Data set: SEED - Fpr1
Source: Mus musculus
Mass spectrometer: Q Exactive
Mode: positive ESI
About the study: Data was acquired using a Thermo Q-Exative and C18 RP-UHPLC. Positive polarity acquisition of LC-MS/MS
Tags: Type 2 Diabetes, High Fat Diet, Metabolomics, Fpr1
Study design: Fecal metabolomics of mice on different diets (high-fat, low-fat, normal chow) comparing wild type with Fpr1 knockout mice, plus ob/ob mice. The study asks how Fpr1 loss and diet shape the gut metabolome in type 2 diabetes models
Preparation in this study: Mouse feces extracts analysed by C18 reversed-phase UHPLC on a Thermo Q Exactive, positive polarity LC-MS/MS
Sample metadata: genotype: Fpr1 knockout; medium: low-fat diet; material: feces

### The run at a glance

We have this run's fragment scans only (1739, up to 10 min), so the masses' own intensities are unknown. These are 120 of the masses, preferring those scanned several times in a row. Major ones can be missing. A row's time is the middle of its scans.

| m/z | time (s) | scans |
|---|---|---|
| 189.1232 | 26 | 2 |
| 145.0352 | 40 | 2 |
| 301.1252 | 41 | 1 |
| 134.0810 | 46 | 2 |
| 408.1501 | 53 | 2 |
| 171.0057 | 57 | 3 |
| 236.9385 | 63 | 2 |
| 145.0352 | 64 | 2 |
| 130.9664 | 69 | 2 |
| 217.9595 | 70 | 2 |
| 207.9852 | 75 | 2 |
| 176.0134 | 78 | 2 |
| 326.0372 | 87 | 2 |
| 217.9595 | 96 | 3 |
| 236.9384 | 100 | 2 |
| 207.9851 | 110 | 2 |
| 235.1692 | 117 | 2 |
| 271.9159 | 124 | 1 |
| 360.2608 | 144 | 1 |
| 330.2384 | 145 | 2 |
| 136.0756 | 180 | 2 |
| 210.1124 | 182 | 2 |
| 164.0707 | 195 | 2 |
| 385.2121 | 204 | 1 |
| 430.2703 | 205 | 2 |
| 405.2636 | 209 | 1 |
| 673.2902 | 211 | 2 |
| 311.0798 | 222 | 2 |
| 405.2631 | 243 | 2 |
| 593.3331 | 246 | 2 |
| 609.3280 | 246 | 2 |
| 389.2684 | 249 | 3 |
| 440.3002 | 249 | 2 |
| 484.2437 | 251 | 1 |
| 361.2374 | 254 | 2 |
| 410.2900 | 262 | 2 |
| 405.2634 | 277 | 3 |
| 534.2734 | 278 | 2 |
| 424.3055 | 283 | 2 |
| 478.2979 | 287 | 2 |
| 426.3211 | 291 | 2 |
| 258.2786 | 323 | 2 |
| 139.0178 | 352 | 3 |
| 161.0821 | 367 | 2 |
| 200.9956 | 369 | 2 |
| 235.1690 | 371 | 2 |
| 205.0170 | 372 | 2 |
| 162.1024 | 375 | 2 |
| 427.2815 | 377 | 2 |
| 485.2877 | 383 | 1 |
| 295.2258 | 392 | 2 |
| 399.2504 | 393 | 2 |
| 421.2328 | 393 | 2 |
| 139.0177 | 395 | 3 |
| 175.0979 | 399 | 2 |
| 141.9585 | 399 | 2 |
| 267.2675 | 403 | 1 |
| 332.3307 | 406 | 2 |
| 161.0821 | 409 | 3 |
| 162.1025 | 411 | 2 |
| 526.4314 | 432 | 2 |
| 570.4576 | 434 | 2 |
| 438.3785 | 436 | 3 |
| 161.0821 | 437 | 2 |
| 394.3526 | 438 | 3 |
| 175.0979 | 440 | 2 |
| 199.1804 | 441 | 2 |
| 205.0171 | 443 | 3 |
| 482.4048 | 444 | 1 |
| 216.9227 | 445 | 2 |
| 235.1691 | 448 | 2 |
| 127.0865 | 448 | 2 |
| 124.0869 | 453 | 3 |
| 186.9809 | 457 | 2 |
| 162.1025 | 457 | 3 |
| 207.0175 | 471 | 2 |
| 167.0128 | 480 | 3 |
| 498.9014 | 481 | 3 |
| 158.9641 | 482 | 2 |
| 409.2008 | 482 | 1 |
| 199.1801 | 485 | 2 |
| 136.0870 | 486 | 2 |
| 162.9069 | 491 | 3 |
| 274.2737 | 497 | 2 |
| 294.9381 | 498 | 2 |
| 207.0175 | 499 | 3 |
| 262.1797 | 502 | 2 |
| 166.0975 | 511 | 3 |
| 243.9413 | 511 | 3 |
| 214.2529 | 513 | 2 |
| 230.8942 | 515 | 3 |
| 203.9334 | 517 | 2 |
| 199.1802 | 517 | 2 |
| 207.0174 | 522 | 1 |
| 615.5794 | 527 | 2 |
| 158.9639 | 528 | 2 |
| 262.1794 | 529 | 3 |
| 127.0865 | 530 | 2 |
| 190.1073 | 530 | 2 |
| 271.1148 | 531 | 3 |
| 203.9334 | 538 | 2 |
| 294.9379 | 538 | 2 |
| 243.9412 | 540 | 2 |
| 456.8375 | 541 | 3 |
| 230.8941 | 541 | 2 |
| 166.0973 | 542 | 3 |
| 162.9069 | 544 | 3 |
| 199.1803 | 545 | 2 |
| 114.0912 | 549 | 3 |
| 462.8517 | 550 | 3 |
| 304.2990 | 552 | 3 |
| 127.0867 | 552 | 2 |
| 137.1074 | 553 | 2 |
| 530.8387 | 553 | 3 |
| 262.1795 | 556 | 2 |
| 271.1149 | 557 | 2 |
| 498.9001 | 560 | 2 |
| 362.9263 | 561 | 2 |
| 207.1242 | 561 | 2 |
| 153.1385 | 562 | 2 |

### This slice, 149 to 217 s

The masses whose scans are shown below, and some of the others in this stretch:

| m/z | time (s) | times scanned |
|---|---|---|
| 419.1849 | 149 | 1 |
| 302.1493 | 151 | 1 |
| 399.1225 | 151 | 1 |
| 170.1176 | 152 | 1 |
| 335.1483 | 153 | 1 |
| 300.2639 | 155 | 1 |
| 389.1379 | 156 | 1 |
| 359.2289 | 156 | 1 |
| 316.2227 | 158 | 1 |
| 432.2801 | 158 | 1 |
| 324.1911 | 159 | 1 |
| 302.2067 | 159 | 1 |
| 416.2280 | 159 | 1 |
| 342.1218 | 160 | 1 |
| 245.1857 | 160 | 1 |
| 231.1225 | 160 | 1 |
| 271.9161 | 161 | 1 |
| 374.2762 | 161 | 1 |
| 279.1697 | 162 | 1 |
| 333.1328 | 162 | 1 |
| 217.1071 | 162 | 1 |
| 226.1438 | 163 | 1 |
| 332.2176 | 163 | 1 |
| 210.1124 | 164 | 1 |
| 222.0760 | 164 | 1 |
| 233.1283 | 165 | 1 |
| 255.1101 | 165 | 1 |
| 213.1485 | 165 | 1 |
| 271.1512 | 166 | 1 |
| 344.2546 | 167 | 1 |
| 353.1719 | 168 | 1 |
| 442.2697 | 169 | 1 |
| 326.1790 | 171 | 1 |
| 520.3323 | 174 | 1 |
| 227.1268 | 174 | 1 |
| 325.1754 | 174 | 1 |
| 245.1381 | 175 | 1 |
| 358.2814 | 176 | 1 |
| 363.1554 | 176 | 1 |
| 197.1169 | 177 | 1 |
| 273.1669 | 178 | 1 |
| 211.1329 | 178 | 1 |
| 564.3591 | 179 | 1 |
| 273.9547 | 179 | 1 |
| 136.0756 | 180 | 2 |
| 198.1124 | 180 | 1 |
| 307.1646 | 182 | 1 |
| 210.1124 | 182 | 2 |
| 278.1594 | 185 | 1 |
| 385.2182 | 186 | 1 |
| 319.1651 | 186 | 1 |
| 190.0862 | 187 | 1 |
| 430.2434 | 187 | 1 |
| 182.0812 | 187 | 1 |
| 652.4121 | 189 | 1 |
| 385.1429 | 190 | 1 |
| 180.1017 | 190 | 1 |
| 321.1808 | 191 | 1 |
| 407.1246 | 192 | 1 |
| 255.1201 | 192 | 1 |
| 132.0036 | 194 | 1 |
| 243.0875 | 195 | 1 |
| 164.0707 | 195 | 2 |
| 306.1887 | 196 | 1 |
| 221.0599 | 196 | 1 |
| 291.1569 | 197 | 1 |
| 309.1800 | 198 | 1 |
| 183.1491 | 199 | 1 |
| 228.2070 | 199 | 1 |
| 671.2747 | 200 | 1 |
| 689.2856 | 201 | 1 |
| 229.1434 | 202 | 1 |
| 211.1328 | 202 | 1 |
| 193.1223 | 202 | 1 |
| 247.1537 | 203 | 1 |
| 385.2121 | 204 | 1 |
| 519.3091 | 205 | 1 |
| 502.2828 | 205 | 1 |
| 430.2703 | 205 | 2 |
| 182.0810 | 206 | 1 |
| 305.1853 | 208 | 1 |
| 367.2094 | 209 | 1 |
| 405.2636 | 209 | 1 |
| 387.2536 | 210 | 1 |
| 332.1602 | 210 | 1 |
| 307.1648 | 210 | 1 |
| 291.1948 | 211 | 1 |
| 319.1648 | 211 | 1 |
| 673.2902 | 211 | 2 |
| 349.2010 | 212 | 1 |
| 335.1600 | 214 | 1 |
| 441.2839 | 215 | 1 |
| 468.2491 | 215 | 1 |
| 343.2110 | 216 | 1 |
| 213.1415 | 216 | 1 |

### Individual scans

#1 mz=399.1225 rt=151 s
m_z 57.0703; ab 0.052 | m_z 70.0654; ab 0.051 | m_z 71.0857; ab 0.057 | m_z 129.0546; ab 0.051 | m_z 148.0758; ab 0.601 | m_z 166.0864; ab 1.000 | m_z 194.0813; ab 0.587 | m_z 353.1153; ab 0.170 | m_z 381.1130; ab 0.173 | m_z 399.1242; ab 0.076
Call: Candidate ion formulas, none certain: C17H23N2O7S+, score 0.42. Neutral losses: H2O to 381.1130. Fragments with one fitting formula: 129.0546 C6H9O3+, 71.0857 C5H11+, 70.0654 C4H8N+, 57.0703 C4H9+.

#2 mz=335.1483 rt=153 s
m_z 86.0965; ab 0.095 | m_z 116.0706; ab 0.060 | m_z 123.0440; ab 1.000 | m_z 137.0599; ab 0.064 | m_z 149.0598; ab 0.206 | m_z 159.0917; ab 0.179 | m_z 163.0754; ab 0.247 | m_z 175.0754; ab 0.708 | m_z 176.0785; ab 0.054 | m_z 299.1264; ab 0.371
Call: C18H23O6+; most likely C18H22O6 as [M+H]+. No structure assigned. Estimated probability 0.91.
Peak assignments:
123.0440 C7H7O2+
137.0599 C8H9O2+ (loss of C10H14O4)
149.0598 C9H9O2+ (loss of C9H14O4)
163.0754 C10H11O2+ (loss of C8H12O4)
175.0754 C11H11O2+ (loss of C7H12O4)

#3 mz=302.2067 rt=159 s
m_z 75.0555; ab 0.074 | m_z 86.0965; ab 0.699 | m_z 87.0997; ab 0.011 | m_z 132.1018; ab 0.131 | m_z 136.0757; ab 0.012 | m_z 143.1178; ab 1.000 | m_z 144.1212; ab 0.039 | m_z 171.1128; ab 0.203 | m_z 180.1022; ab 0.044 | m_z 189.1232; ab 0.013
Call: C14H28N3O4+; most likely C14H27N3O4 as [M+H]+. No structure assigned. Estimated probability 0.99.
Ranked candidates for C14H27N3O4 [M+H]+:
Gly-Ile-Ile, CCC(C)C(NC(=O)C(NC(=O)CN)C(C)CC)C(=O)O (0.17)
Gly-Leu-Ile, CCC(C)C(NC(=O)C(CC(C)C)NC(=O)CN)C(=O)O (0.05)
Gly-Ile-Leu, CCC(C)C(NC(=O)CN)C(=O)NC(CC(C)C)C(=O)O (0.04)
none of these (0.74)
Peak assignments:
75.0555 C2H7N2O+
86.0965 C5H12N+
132.1018 C6H14NO2+ (loss of C8H14N2O2)
143.1178 C7H15N2O+ (loss of C7H13NO3)
171.1128 C8H15N2O2+ (loss of C6H13NO2)

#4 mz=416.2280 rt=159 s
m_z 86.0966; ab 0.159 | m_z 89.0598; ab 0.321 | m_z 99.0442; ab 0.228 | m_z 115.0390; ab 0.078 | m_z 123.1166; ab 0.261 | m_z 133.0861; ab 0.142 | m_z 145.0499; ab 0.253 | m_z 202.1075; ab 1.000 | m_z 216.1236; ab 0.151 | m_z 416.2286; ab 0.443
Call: C20H34NO8+; most likely C20H33NO8 as [M+H]+. No structure assigned. This scan alone may not settle the call. Estimated probability 0.88.
Peak assignments:
86.0966 C5H12N+
89.0598 C4H9O2+
99.0442 C5H7O2+
115.0390 C5H7O3+
123.1166 C9H15+
133.0861 C6H13O3+
145.0499 C6H9O4+
202.1075 C9H16NO4+
216.1236 C10H18NO4+
416.2286 C20H34NO8+ precursor

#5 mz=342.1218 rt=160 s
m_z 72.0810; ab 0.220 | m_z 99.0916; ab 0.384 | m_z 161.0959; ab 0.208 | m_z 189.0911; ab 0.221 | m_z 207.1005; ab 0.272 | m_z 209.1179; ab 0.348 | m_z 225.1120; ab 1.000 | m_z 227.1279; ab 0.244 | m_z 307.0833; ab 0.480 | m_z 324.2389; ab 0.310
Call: Fragments with one fitting formula: 99.0916 C5H11N2+, 72.0810 C4H10N+.

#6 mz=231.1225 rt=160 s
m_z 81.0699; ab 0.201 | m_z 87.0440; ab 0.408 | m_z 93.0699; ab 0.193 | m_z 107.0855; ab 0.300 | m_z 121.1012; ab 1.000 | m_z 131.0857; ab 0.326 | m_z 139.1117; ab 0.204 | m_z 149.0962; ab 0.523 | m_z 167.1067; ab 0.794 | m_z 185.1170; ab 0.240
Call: C11H19O5+; most likely C11H18O5 as [M+H]+. No structure assigned. Estimated probability 0.82.
Peak assignments:
81.0699 C6H9+ (loss of C5H10O5)
87.0440 C4H7O2+ (loss of C7H12O3)
93.0699 C7H9+ (loss of C4H10O5)
107.0855 C8H11+ (loss of C3H8O5)
121.1012 C9H13+ (loss of C2H6O5)
131.0857 C10H11+
139.1117 C9H15O+ (loss of C2H4O4)
149.0962 C10H13O+
167.1067 C10H15O2+ (loss of CH2O2 + H2O)
185.1170 C10H17O3+ (loss of CH2O2)

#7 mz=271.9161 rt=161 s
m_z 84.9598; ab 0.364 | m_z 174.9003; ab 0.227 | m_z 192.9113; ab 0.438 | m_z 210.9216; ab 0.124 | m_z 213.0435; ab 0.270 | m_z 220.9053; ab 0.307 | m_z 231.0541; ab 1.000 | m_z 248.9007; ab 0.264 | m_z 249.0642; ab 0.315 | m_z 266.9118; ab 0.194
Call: Reads as inorganic or metal-containing ion. This scan alone may not settle the call. Estimated probability 0.78.

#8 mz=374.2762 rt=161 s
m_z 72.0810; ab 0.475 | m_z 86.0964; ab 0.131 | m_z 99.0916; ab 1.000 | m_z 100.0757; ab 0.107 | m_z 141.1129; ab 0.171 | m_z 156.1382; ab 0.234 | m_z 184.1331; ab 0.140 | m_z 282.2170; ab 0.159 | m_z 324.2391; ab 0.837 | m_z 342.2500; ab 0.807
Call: Candidate ion formulas, none certain: C17H36N5O4+, score 0.32. Neutral losses: CH4O to 342.2500. Fragments with one fitting formula: 156.1382 C9H18NO+, 141.1129 C6H13N4+, 100.0757 C5H10NO+, 99.0916 C5H11N2+, 86.0964 C5H12N+, 72.0810 C4H10N+.

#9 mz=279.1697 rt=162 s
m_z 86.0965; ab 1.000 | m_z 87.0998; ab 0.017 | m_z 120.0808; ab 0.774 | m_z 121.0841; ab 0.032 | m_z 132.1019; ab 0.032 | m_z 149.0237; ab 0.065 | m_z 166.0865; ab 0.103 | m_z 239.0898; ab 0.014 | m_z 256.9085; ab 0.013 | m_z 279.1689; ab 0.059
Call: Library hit: H-Leu-Phe-OH; C15H22N2O3; [M+H]+; CC(C)CC(N)C(=O)NC(Cc1ccccc1)C(=O)O. Regioisomers cannot be ruled out by MS2.
Peak assignments:
86.0965 C5H12N+ (loss of C10H11NO3)
120.0808 C8H10N+ (loss of C7H13NO3)
132.1019 C6H14NO2+ (loss of C9H9NO)
149.0237 C8H5O3+ (loss of C7H18N2)
166.0865 C9H12NO2+ (loss of C6H11NO)
279.1689 C15H23N2O3+ precursor

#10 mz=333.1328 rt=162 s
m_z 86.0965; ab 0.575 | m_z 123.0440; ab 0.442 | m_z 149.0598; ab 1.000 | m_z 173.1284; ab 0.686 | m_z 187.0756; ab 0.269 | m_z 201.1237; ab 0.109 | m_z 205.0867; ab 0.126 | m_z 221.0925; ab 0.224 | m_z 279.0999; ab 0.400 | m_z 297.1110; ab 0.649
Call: Neutral losses: 2 H2O to 297.1110, C6H10O4 to 187.0756. Fragments with one fitting formula: 173.1284 C8H17N2O2+, 123.0440 C7H7O2+, 86.0965 C5H12N+.

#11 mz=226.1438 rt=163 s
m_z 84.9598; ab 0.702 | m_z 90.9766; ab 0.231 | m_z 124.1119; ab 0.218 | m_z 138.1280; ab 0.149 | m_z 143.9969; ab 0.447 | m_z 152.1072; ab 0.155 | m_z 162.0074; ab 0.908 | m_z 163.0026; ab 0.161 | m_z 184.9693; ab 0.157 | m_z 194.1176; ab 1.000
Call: C12H20NO3+; most likely C12H19NO3 as [M+H]+. No structure assigned. Much of the strong signal is not assigned to this ion.

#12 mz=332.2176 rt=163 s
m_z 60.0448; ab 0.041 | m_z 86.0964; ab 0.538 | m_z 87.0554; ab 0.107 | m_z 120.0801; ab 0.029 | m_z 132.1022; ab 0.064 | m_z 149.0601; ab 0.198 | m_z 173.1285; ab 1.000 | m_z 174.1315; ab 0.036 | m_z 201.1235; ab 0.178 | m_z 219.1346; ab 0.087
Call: C15H30N3O5+; most likely C15H29N3O5 as [M+H]+. No structure assigned. Estimated probability 0.97.
Ranked candidates for C15H29N3O5 [M+H]+:
Ser-Ile-Ile, CCC(C)C(NC(=O)C(NC(=O)C(N)CO)C(C)CC)C(=O)O (0.16)
Ser-Ile-Leu, CCC(C)C(NC(=O)C(N)CO)C(=O)NC(CC(C)C)C(=O)O (0.10)
Ser-Leu-Leu, CC(C)CC(NC(=O)C(CC(C)C)NC(=O)C(N)CO)C(=O)O (0.04)
Ser-Leu-Ile, CCC(C)C(NC(=O)C(CC(C)C)NC(=O)C(N)CO)C(=O)O (0.04)
none of these (0.66)
Peak assignments:
60.0448 C2H6NO+
86.0964 C5H12N+
87.0554 C3H7N2O+
132.1022 C6H14NO2+
149.0601 C9H9O2+
173.1285 C8H17N2O2+ (loss of C7H13NO3)
201.1235 C9H17N2O3+ (loss of C6H13NO2)
219.1346 C9H19N2O4+ (loss of C6H11NO)

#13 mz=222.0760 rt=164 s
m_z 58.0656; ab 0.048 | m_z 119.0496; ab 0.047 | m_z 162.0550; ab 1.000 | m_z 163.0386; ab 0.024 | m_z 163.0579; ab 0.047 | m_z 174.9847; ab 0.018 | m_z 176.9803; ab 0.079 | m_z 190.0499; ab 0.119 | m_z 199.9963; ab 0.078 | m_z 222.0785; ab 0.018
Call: C11H12NO4+; most likely C11H11NO4 as [M+H]+. No structure assigned. Estimated probability 0.76.
Peak assignments:
58.0656 C3H8N+ (loss of C8H4O4)
119.0496 C8H7O+ (loss of C3H5NO3)
162.0550 C9H8NO2+ (loss of C2H4O2)
190.0499 C10H8NO3+ (loss of CH4O)
222.0785 C11H12NO4+ precursor

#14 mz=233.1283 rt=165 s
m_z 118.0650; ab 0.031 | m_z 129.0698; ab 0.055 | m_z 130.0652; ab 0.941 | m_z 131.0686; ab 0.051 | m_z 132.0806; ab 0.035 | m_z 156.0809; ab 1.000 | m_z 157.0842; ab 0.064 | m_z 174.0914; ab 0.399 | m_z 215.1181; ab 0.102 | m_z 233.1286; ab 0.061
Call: The ion is C13H17N2O2+. Estimated probability 1.00.
Peak assignments:
129.0698 C10H9+ (loss of C3H8N2O2)
130.0652 C9H8N+ (loss of C4H9NO2)
156.0809 C11H10N+ (loss of C2H7NO2)
174.0914 C11H12NO+ (loss of C2H5NO)
215.1181 C13H15N2O+ (loss of H2O)
233.1286 C13H17N2O2+ precursor

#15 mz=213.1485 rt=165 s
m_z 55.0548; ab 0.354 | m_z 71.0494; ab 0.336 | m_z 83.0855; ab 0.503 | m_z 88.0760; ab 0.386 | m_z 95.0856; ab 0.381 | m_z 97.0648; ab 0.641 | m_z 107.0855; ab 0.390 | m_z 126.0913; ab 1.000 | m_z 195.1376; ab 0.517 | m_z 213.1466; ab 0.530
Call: Neutral losses: H2O to 195.1376. Fragments with one fitting formula: 107.0855 C8H11+, 97.0648 C6H9O+, 95.0856 C7H11+, 83.0855 C6H11+, 71.0494 C4H7O+, 55.0548 C4H7+.

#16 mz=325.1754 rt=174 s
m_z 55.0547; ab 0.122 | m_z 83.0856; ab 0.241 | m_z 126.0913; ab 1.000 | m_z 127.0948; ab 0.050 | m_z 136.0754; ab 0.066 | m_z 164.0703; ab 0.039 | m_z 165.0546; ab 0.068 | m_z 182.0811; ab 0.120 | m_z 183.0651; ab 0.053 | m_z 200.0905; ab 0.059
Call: Best ion formula, uncertain: C16H25N2O5+. Estimated probability 0.58.
Peak assignments:
55.0547 C4H7+
83.0856 C6H11+
126.0913 C7H12NO+ (loss of C9H13NO4)
136.0754 C8H10NO+ (loss of C8H15NO4)
165.0546 C9H9O3+ (loss of C7H16N2O2)
182.0811 C9H12NO3+ (loss of C7H13NO2)
183.0651 C9H11O4+ (loss of C7H14N2O)

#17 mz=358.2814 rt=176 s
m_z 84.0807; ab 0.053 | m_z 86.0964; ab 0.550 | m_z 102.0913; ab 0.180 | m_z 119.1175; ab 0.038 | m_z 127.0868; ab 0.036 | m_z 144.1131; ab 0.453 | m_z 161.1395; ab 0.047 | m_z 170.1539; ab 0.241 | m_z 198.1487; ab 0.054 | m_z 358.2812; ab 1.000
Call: C17H36N5O3+; most likely C17H35N5O3 as [M+H]+. No structure assigned. Estimated probability 0.96.
Ranked candidates for C17H35N5O3 [M+H]+:
CC(C)CC(=O)NC(CC(C)C)C(=O)NC(CO)CCCNC(=N)N (in silico) (0.13)
CCC(C)C(NC(=O)CC(C)C)C(=O)NC(CO)CCCNC(=N)N (in silico) (0.03)
none of these (0.84)
Peak assignments:
84.0807 C5H10N+
86.0964 C5H12N+
102.0913 C5H12NO+
119.1175 C5H15N2O+
127.0868 C6H11N2O+
144.1131 C6H14N3O+
161.1395 C6H17N4O+ (loss of C11H19NO2)
170.1539 C10H20NO+ (loss of C7H16N4O2)
198.1487 C11H20NO2+ (loss of C6H16N4O)
358.2812 C17H36N5O3+ precursor

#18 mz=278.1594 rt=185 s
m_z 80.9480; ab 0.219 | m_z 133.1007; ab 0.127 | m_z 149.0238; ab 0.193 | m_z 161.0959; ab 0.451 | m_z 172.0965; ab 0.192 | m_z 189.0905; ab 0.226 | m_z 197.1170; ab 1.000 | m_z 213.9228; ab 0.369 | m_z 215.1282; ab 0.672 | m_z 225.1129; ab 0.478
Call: C12H24NO6+; most likely C12H20O6 as [M+NH4]+. No structure assigned. Estimated probability 0.94.
Peak assignments:
133.1007 C10H13+
149.0238 C8H5O3+
161.0959 C11H13O+
172.0965 C8H14NO3+ (loss of C4H10O3)
189.0905 C12H13O2+
197.1170 C11H17O3+
215.1282 C11H19O4+ (loss of CH5NO2)
225.1129 C12H17O4+ (loss of 2 H2O + NH3)

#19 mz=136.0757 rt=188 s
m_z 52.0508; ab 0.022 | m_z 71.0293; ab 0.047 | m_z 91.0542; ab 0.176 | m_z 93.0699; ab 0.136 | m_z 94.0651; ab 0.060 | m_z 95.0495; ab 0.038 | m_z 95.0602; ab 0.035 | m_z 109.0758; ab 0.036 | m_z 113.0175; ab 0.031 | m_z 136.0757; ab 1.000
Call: The ion is C8H10NO+. Estimated probability 1.00.
Peak assignments:
91.0542 C7H7+ (loss of CH3NO)
93.0699 C7H9+ (loss of HNCO)
94.0651 C6H8N+ (loss of C2H2O)
95.0495 C6H7O+ (loss of C2H3N)
136.0757 C8H10NO+ precursor

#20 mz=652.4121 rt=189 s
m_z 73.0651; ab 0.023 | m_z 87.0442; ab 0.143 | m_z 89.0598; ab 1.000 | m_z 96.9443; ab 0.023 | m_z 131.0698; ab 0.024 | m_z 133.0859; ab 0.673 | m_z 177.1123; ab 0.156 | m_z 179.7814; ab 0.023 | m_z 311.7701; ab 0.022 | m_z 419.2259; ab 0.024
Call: [M+NH4]+ of C28H58O15. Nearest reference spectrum HO-PEG14-OH, OCCOCCOCCOCCOCCOCCOCCOCCOCCOCCOCCOCCOCCOCCO; the fit is partial, so an isomer is as likely.
Peak assignments:
73.0651 C4H9O+
87.0442 C4H7O2+
89.0598 C4H9O2+
131.0698 C6H11O3+
133.0859 C6H13O3+
177.1123 C8H17O4+

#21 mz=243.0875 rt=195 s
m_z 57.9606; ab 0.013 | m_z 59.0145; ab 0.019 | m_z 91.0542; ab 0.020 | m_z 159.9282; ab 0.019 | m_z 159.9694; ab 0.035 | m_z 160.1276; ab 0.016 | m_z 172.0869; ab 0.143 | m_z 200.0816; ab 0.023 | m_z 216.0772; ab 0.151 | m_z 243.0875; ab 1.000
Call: C12H10N4O2, seen as [M+H]+; assigned to lumichrome, Cc1cc2nc3[nH]c(=O)[nH]c(=O)c3nc2cc1C. Estimated probability 0.90.
Ranked candidates for C12H10N4O2 [M+H]+:
lumichrome, Cc1cc2nc3[nH]c(=O)[nH]c(=O)c3nc2cc1C (0.90)
none of these (0.10)
Peak assignments:
91.0542 C7H7+ (loss of C5H4N4O2)
172.0869 C10H10N3+ (loss of C2HNO2)
200.0816 C11H10N3O+ (loss of HNCO)
216.0772 C11H10N3O2+ (loss of HCN)
243.0875 C12H11N4O2+ precursor

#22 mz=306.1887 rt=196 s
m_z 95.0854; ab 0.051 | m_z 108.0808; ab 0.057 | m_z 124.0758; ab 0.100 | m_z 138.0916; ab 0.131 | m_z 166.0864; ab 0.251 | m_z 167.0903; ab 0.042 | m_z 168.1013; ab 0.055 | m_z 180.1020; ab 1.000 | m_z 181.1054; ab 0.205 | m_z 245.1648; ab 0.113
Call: Fragments with one fitting formula: 138.0916 C8H12NO+, 124.0758 C7H10NO+, 108.0808 C7H10N+, 95.0854 C7H11+.

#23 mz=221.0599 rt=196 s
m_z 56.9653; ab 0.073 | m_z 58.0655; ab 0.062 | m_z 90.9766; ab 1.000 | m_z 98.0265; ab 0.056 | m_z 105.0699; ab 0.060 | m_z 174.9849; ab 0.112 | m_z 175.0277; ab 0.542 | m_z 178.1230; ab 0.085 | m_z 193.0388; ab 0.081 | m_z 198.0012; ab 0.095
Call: Fragments with one fitting formula: 58.0655 C3H8N+.

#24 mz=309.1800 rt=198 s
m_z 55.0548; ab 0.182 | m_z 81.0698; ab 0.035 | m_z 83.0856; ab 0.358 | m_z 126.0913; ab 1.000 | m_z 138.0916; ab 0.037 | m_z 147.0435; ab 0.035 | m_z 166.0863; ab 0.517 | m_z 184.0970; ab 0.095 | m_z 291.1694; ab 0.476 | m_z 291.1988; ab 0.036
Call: Level 4: C16H24N2O4 | [M+H]+.
Peak assignments:
55.0548 C4H7+
83.0856 C6H11+
126.0913 C7H12NO+ (loss of C9H13NO3)
166.0863 C9H12NO2+ (loss of C7H13NO2)
184.0970 C9H14NO3+ (loss of C7H11NO)
291.1694 C16H23N2O3+ (loss of H2O)

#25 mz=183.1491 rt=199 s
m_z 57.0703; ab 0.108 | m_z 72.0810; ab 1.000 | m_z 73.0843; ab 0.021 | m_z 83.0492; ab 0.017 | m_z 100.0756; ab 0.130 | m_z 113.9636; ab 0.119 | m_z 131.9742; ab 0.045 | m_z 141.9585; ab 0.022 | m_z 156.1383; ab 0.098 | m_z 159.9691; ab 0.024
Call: The ion is C10H19N2O+. Estimated probability 1.00.
Peak assignments:
57.0703 C4H9+ (loss of C6H10N2O)
72.0810 C4H10N+ (loss of C6H9NO)
100.0756 C5H10NO+ (loss of C5H9N)
156.1383 C9H18NO+ (loss of HCN)

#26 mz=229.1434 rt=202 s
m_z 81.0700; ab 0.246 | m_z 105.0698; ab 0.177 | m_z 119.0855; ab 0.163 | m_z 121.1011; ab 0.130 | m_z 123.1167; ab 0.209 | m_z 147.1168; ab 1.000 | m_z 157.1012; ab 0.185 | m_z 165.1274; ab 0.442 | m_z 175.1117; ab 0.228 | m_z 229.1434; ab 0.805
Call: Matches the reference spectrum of FA 12:2;O2: C12H20O4, ion [M+H]+.
Peak assignments:
81.0700 C6H9+ (loss of C6H12O4)
105.0698 C8H9+
119.0855 C9H11+
121.1011 C9H13+ (loss of C3H8O4)
123.1167 C9H15+ (loss of C3H6O4)
147.1168 C11H15+
157.1012 C12H13+
165.1274 C11H17O+ (loss of CH2O2 + H2O)
175.1117 C12H15O+ (loss of 3 H2O)
229.1434 C12H21O4+ precursor

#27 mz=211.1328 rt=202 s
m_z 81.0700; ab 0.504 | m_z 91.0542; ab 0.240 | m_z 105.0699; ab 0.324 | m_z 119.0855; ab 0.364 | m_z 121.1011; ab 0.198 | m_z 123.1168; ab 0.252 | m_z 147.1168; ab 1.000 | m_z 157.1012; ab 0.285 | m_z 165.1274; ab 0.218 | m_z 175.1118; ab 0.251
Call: Appears at about the same time as scan 26, and the two masses fit one molecule, C12H20O4, as [M+H]+ there and [M+H-H2O]+ here. That would make the ion C12H19O3+.
Peak assignments:
81.0700 C6H9+ (loss of C6H10O3)
91.0542 C7H7+ (loss of C5H12O3)
105.0699 C8H9+ (loss of C4H10O3)
119.0855 C9H11+ (loss of C3H8O3)
121.1011 C9H13+ (loss of C3H6O3)
123.1168 C9H15+ (loss of C3H4O3)
147.1168 C11H15+ (loss of CH2O2 + H2O)
157.1012 C12H13+ (loss of 3 H2O)
165.1274 C11H17O+ (loss of CH2O2)
175.1118 C12H15O+ (loss of 2 H2O)

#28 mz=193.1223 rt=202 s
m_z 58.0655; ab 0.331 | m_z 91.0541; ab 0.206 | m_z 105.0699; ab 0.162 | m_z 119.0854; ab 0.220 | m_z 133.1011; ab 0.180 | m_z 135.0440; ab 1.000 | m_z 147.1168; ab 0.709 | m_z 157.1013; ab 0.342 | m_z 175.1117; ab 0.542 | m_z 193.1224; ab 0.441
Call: Comes out with scan 26, and together they fit one molecule, C12H20O4, as [M+H]+ there and [M+H-2H2O]+ here. The ion is then C12H17O2+.
Peak assignments:
91.0541 C7H7+ (loss of C5H10O2)
105.0699 C8H9+ (loss of C4H8O2)
119.0854 C9H11+ (loss of C3H6O2)
133.1011 C10H13+ (loss of C2H4O2)
135.0440 C8H7O2+ (loss of C4H10)
147.1168 C11H15+ (loss of CH2O2)
157.1013 C12H13+ (loss of 2 H2O)
175.1117 C12H15O+ (loss of H2O)
193.1224 C12H17O2+ precursor

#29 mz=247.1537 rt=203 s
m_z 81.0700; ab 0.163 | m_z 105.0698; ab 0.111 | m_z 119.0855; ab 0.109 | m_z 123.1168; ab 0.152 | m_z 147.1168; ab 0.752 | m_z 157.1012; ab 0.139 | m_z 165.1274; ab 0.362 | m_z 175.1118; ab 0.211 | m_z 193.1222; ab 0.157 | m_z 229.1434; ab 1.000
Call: C12H23O5+; most likely C12H22O5 as [M+H]+. No structure assigned. Estimated probability 1.00.
Ranked candidates for C12H22O5 [M+H]+:
3-hydroxydodecanedioic acid, O=C(O)CCCCCCCCC(O)CC(=O)O (0.43)
6-hydroxydodecanedioic acid, O=C(O)CCCCCC(O)CCCCC(=O)O (0.08)
5-hydroxydodecanedioic acid, O=C(O)CCCCCCC(O)CCCC(=O)O (0.05)
none of these (0.44)
Peak assignments:
81.0700 C6H9+ (loss of C6H14O5)
105.0698 C8H9+
119.0855 C9H11+
123.1168 C9H15+ (loss of C3H8O5)
147.1168 C11H15+
157.1012 C12H13+
165.1274 C11H17O+
175.1118 C12H15O+
193.1222 C12H17O2+ (loss of 3 H2O)
229.1434 C12H21O4+ (loss of H2O)

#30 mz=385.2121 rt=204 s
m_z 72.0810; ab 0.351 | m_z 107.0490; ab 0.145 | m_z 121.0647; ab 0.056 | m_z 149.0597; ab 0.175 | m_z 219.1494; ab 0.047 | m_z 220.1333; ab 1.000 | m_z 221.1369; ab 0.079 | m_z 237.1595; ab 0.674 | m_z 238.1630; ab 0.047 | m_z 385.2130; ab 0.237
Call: The ion is C22H29N2O4+. Estimated probability 0.98.
Peak assignments:
72.0810 C4H10N+
107.0490 C7H7O+
121.0647 C8H9O+
149.0597 C9H9O2+
219.1494 C13H19N2O+ (loss of C9H10O3)
220.1333 C13H18NO2+ (loss of C9H11NO2)
237.1595 C13H21N2O2+ (loss of C9H8O2)
385.2130 C22H29N2O4+ precursor

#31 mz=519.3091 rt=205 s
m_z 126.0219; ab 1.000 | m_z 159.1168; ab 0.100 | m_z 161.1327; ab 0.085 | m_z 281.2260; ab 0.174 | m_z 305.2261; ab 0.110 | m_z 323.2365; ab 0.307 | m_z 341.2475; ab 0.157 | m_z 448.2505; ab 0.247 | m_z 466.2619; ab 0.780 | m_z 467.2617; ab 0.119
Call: C25H47N2O7S+; most likely C25H43NO7S as [M+NH4]+. No structure assigned. Estimated probability 0.95.
Ranked candidates for C25H43NO7S [M+NH4]+:
CC(CC(=O)NCCS(=O)(=O)O)C1CCC2C3C(O)CC4CC(O)CCC4(C)C3CC(O)C12C (0.16)
CC(CC(=O)NCCS(=O)(=O)O)C1CCC2C3C(O)C(O)C4CC(O)CCC4(C)C3CCC12C (in silico) (0.12)
CC12CCC(O)CC1CC(O)C1C2CC(O)C2(C)C(CCCC(=O)NCCS(=O)(=O)O)CCC12 (0.04)
none of these (0.68)
Peak assignments:
126.0219 C2H8NO3S+
159.1168 C12H15+
161.1327 C12H17+
281.2260 C21H29+
341.2475 C23H33O2+
448.2505 C25H38NO4S+
466.2619 C25H40NO5S+ (loss of 2 H2O + NH3)

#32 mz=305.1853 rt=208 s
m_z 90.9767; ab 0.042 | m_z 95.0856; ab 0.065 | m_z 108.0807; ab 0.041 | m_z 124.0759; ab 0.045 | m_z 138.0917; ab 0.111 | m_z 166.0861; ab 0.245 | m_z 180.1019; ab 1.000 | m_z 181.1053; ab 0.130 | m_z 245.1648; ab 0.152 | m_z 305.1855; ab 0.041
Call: The ion is C17H25N2O3+. Estimated probability 0.98.
Peak assignments:
95.0856 C7H11+
108.0807 C7H10N+ (loss of C10H15NO3)
124.0759 C7H10NO+ (loss of C10H15NO2)
138.0917 C8H12NO+ (loss of C9H13NO2)
166.0861 C9H12NO2+ (loss of C8H13NO)
180.1019 C10H14NO2+ (loss of C7H11NO)
245.1648 C15H21N2O+ (loss of C2H4O2)
305.1855 C17H25N2O3+ precursor

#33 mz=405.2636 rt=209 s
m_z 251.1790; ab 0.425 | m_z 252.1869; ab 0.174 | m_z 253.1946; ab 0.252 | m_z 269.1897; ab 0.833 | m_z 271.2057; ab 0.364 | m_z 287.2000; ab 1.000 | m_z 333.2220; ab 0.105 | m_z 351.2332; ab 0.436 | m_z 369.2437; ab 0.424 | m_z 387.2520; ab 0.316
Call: The ion is C24H37O5+. Estimated probability 1.00.
Peak assignments:
252.1869 C19H24+•
253.1946 C19H25+ (loss of C5H12O5)
269.1897 C19H25O+ (loss of C5H12O4)
271.2057 C19H27O+ (loss of C5H10O4)
287.2000 C19H27O2+ (loss of C5H10O3)
333.2220 C24H29O+
351.2332 C24H31O2+ (loss of 3 H2O)
369.2437 C24H33O3+ (loss of 2 H2O)
387.2520 C24H35O4+ (loss of H2O)

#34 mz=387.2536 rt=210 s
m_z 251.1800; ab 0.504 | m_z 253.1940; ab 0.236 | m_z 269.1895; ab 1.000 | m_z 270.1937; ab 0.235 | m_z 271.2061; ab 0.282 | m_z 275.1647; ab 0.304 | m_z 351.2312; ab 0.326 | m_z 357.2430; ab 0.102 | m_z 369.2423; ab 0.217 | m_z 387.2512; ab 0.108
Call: Best ion formula, uncertain: C24H35O4+. Estimated probability 0.88.
Peak assignments:
251.1800 C19H23+ (loss of C5H12O4)
253.1940 C19H25+ (loss of C5H10O4)
269.1895 C19H25O+ (loss of C5H10O3)
271.2061 C19H27O+ (loss of C5H8O3)
275.1647 C17H23O3+ (loss of C7H12O)
351.2312 C24H31O2+ (loss of 2 H2O)
357.2430 C23H33O3+ (loss of CH2O)
369.2423 C24H33O3+ (loss of H2O)
387.2512 C24H35O4+ precursor

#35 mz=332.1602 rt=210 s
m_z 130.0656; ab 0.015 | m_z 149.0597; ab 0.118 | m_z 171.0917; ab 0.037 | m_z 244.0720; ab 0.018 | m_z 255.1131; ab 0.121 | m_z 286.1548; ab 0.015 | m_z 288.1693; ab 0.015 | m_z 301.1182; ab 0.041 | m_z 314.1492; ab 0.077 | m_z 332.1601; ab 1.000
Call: C17H22N3O4+; most likely C17H21N3O4 as [M+H]+. No structure assigned. Estimated probability 0.77.
Peak assignments:
130.0656 C9H8N+
149.0597 C9H9O2+ (loss of C8H13N3O2)
171.0917 C11H11N2+ (loss of C6H11NO4)
244.0720 C12H10N3O3+ (loss of C5H12O)
255.1131 C15H15N2O2+ (loss of C2H7NO2)
286.1548 C16H20N3O2+ (loss of CH2O2)
301.1182 C16H17N2O4+ (loss of CH5N)
314.1492 C17H20N3O3+ (loss of H2O)
332.1601 C17H22N3O4+ precursor

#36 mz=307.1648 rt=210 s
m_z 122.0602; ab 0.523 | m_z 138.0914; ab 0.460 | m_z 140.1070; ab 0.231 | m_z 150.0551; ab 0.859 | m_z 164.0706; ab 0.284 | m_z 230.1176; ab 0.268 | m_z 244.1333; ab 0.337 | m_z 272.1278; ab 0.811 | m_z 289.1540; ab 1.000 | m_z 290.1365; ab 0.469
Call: The ion is C16H23N2O4+. Estimated probability 0.98.
Peak assignments:
122.0602 C7H8NO+ (loss of C9H15NO3)
138.0914 C8H12NO+ (loss of C8H11NO3)
140.1070 C8H14NO+ (loss of C8H9NO3)
150.0551 C8H8NO2+ (loss of C8H15NO2)
164.0706 C9H10NO2+ (loss of C7H13NO2)
230.1176 C14H16NO2+ (loss of C2H7NO2)
244.1333 C15H18NO2+ (loss of CH5NO2)
272.1278 C16H18NO3+ (loss of H2O + NH3)
289.1540 C16H21N2O3+ (loss of H2O)

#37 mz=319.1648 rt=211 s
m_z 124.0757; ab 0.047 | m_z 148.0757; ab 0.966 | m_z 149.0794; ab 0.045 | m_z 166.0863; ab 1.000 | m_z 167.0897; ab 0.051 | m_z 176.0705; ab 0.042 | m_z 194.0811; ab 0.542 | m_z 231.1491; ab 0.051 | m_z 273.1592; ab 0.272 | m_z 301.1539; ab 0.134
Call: C17H23N2O4+; most likely C17H22N2O4 as [M+H]+. No structure assigned. Estimated probability 0.96.
Peak assignments:
124.0757 C7H10NO+ (loss of C10H13NO3)
148.0757 C9H10NO+ (loss of C8H13NO3)
166.0863 C9H12NO2+ (loss of C8H11NO2)
176.0705 C10H10NO2+ (loss of C7H13NO2)
194.0811 C10H12NO3+ (loss of C7H11NO)
231.1491 C14H19N2O+ (loss of C3H4O3)
273.1592 C16H21N2O2+ (loss of CH2O2)
301.1539 C17H21N2O3+ (loss of H2O)

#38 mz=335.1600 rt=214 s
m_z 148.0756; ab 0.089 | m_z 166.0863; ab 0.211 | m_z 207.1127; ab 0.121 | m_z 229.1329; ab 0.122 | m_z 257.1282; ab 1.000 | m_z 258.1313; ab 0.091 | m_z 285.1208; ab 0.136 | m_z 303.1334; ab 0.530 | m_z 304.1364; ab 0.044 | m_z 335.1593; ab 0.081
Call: C17H23N2O5+; most likely C17H22N2O5 as [M+H]+. No structure assigned. Estimated probability 0.95.
Peak assignments:
148.0756 C9H10NO+ (loss of C8H13NO4)
166.0863 C9H12NO2+ (loss of C8H11NO3)
207.1127 C11H15N2O2+ (loss of C6H8O3)
229.1329 C14H17N2O+ (loss of C3H6O4)
257.1282 C15H17N2O2+ (loss of C2H6O3)
303.1334 C16H19N2O4+ (loss of CH4O)
335.1593 C17H23N2O5+ precursor

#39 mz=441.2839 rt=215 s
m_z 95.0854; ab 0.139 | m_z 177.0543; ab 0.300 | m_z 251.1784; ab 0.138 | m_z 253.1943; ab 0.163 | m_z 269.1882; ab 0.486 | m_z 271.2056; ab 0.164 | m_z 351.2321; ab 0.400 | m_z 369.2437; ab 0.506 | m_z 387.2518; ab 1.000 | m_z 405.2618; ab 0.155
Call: C24H41O7+; most likely C24H40O7 as [M+H]+. No structure assigned. Estimated probability 0.79.
Peak assignments:
95.0854 C7H11+
177.0543 C10H9O3+
351.2321 C24H31O2+
369.2437 C24H33O3+
387.2518 C24H35O4+ (loss of 3 H2O)
405.2618 C24H37O5+ (loss of 2 H2O)

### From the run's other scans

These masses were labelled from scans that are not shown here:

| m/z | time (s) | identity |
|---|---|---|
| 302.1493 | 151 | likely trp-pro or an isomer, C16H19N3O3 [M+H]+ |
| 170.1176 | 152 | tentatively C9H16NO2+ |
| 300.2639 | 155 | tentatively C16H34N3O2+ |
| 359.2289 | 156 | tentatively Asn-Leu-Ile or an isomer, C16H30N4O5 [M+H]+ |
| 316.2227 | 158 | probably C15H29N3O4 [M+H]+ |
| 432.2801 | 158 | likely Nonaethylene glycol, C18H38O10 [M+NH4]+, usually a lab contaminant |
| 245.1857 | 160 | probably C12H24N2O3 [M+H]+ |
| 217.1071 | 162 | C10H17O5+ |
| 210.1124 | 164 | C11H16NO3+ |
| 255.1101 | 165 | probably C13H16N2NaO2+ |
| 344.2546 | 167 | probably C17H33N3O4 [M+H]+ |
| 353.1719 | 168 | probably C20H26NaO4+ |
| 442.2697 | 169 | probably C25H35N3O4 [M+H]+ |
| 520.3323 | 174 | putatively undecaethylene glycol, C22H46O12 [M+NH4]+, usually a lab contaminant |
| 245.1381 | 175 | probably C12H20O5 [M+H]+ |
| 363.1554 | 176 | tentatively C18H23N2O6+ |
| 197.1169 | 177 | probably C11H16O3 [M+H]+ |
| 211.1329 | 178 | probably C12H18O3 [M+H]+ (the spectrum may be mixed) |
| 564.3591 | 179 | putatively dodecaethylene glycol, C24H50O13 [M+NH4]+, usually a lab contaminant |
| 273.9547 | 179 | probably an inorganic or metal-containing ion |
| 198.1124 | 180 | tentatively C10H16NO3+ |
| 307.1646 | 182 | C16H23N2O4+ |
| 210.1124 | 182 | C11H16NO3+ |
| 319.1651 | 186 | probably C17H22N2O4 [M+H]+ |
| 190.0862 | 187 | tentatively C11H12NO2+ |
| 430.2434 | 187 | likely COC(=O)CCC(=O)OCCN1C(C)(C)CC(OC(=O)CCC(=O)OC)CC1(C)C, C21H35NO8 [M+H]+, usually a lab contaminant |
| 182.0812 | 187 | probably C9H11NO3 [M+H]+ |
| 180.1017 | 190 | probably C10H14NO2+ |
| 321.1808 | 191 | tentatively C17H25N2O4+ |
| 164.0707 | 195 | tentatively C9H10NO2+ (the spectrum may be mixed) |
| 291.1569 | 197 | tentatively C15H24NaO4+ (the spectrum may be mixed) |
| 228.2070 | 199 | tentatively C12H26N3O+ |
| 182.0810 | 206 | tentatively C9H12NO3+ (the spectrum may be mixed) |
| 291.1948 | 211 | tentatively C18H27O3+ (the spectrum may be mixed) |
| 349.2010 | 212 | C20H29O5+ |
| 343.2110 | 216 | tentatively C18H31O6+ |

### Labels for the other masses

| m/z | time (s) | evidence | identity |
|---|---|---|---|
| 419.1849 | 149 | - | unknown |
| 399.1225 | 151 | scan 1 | unknown |
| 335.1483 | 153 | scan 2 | probably C18H22O6 [M+H]+ |
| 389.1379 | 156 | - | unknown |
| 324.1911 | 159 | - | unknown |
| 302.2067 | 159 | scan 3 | probably C14H27N3O4 [M+H]+ |
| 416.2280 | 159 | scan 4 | probably C20H33NO8 [M+H]+ |
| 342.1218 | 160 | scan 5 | unknown |
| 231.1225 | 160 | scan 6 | probably C11H18O5 [M+H]+ |
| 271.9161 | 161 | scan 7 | probably an inorganic or metal-containing ion |
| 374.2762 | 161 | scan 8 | unknown |
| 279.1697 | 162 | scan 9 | putatively H-Leu-Phe-OH or an isomer, C15H22N2O3 [M+H]+ |
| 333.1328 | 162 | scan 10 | unknown |
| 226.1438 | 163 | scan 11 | probably C12H19NO3 [M+H]+ (the spectrum may be mixed) |
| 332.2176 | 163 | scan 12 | probably C15H29N3O5 [M+H]+ |
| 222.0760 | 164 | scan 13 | probably C11H11NO4 [M+H]+ |
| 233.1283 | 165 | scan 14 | C13H17N2O2+ |
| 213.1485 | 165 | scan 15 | unknown |
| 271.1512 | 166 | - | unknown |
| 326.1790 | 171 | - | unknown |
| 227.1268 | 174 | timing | probably [M+H-H2O]+ of the molecule that gives 245.1381 (C12H20O5) |
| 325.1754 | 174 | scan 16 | tentatively C16H25N2O5+ |
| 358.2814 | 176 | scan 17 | probably C17H35N5O3 [M+H]+ |
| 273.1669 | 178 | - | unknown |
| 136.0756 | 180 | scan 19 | C8H10NO+ |
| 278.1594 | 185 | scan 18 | probably C12H20O6 [M+NH4]+ |
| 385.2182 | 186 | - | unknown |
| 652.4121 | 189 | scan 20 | tentatively HO-PEG14-OH or an isomer, C28H58O15 [M+NH4]+, usually a lab contaminant |
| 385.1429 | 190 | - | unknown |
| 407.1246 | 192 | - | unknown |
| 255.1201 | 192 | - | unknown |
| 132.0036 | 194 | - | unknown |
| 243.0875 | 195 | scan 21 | lumichrome, C12H10N4O2 [M+H]+ |
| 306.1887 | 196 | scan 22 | unknown |
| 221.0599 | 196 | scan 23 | unknown |
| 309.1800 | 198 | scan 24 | probably C16H24N2O4 [M+H]+ |
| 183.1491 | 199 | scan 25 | C10H19N2O+ |
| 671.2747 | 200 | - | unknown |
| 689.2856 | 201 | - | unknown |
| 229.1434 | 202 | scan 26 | putatively FA 12:2;O2, C12H20O4 [M+H]+ |
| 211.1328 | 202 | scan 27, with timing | probably [M+H-H2O]+ of the molecule that gives 229.1434 (putatively FA 12:2;O2) |
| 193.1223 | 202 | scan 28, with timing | probably [M+H-2H2O]+ of the molecule that gives 229.1434 (putatively FA 12:2;O2) |
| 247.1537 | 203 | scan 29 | probably C12H22O5 [M+H]+ |
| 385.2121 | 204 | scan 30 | C22H29N2O4+ |
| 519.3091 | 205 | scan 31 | probably C25H43NO7S [M+NH4]+ |
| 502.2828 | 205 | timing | probably [M+H]+ of the molecule that gives 519.3091 (C25H43NO7S) |
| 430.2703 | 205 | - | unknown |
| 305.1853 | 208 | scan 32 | C17H25N2O3+ |
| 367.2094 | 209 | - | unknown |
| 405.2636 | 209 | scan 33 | C24H37O5+ |
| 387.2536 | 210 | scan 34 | tentatively C24H35O4+ |
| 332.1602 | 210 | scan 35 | probably C17H21N3O4 [M+H]+ |
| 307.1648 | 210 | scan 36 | C16H23N2O4+ |
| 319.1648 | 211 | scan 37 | probably C17H22N2O4 [M+H]+ |
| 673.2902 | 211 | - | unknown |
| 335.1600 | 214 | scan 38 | probably C17H22N2O5 [M+H]+ |
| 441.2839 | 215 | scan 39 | probably C24H40O7 [M+H]+ |
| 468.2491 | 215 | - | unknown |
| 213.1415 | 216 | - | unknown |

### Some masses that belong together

- At 175 s, 2 masses probably come from one molecule, C12H20O5: 245.1381 [M+H]+ and 227.1268 [M+H-H2O]+.
- At 202 s, 3 masses probably come from one molecule, putatively FA 12:2;O2 (C12H20O4): 229.1434 [M+H]+, 211.1328 [M+H-H2O]+ and 193.1223 [M+H-2H2O]+.
- At 205 s, 2 masses probably come from one molecule, C25H43NO7S: 519.3091 [M+NH4]+ and 502.2828 [M+H]+.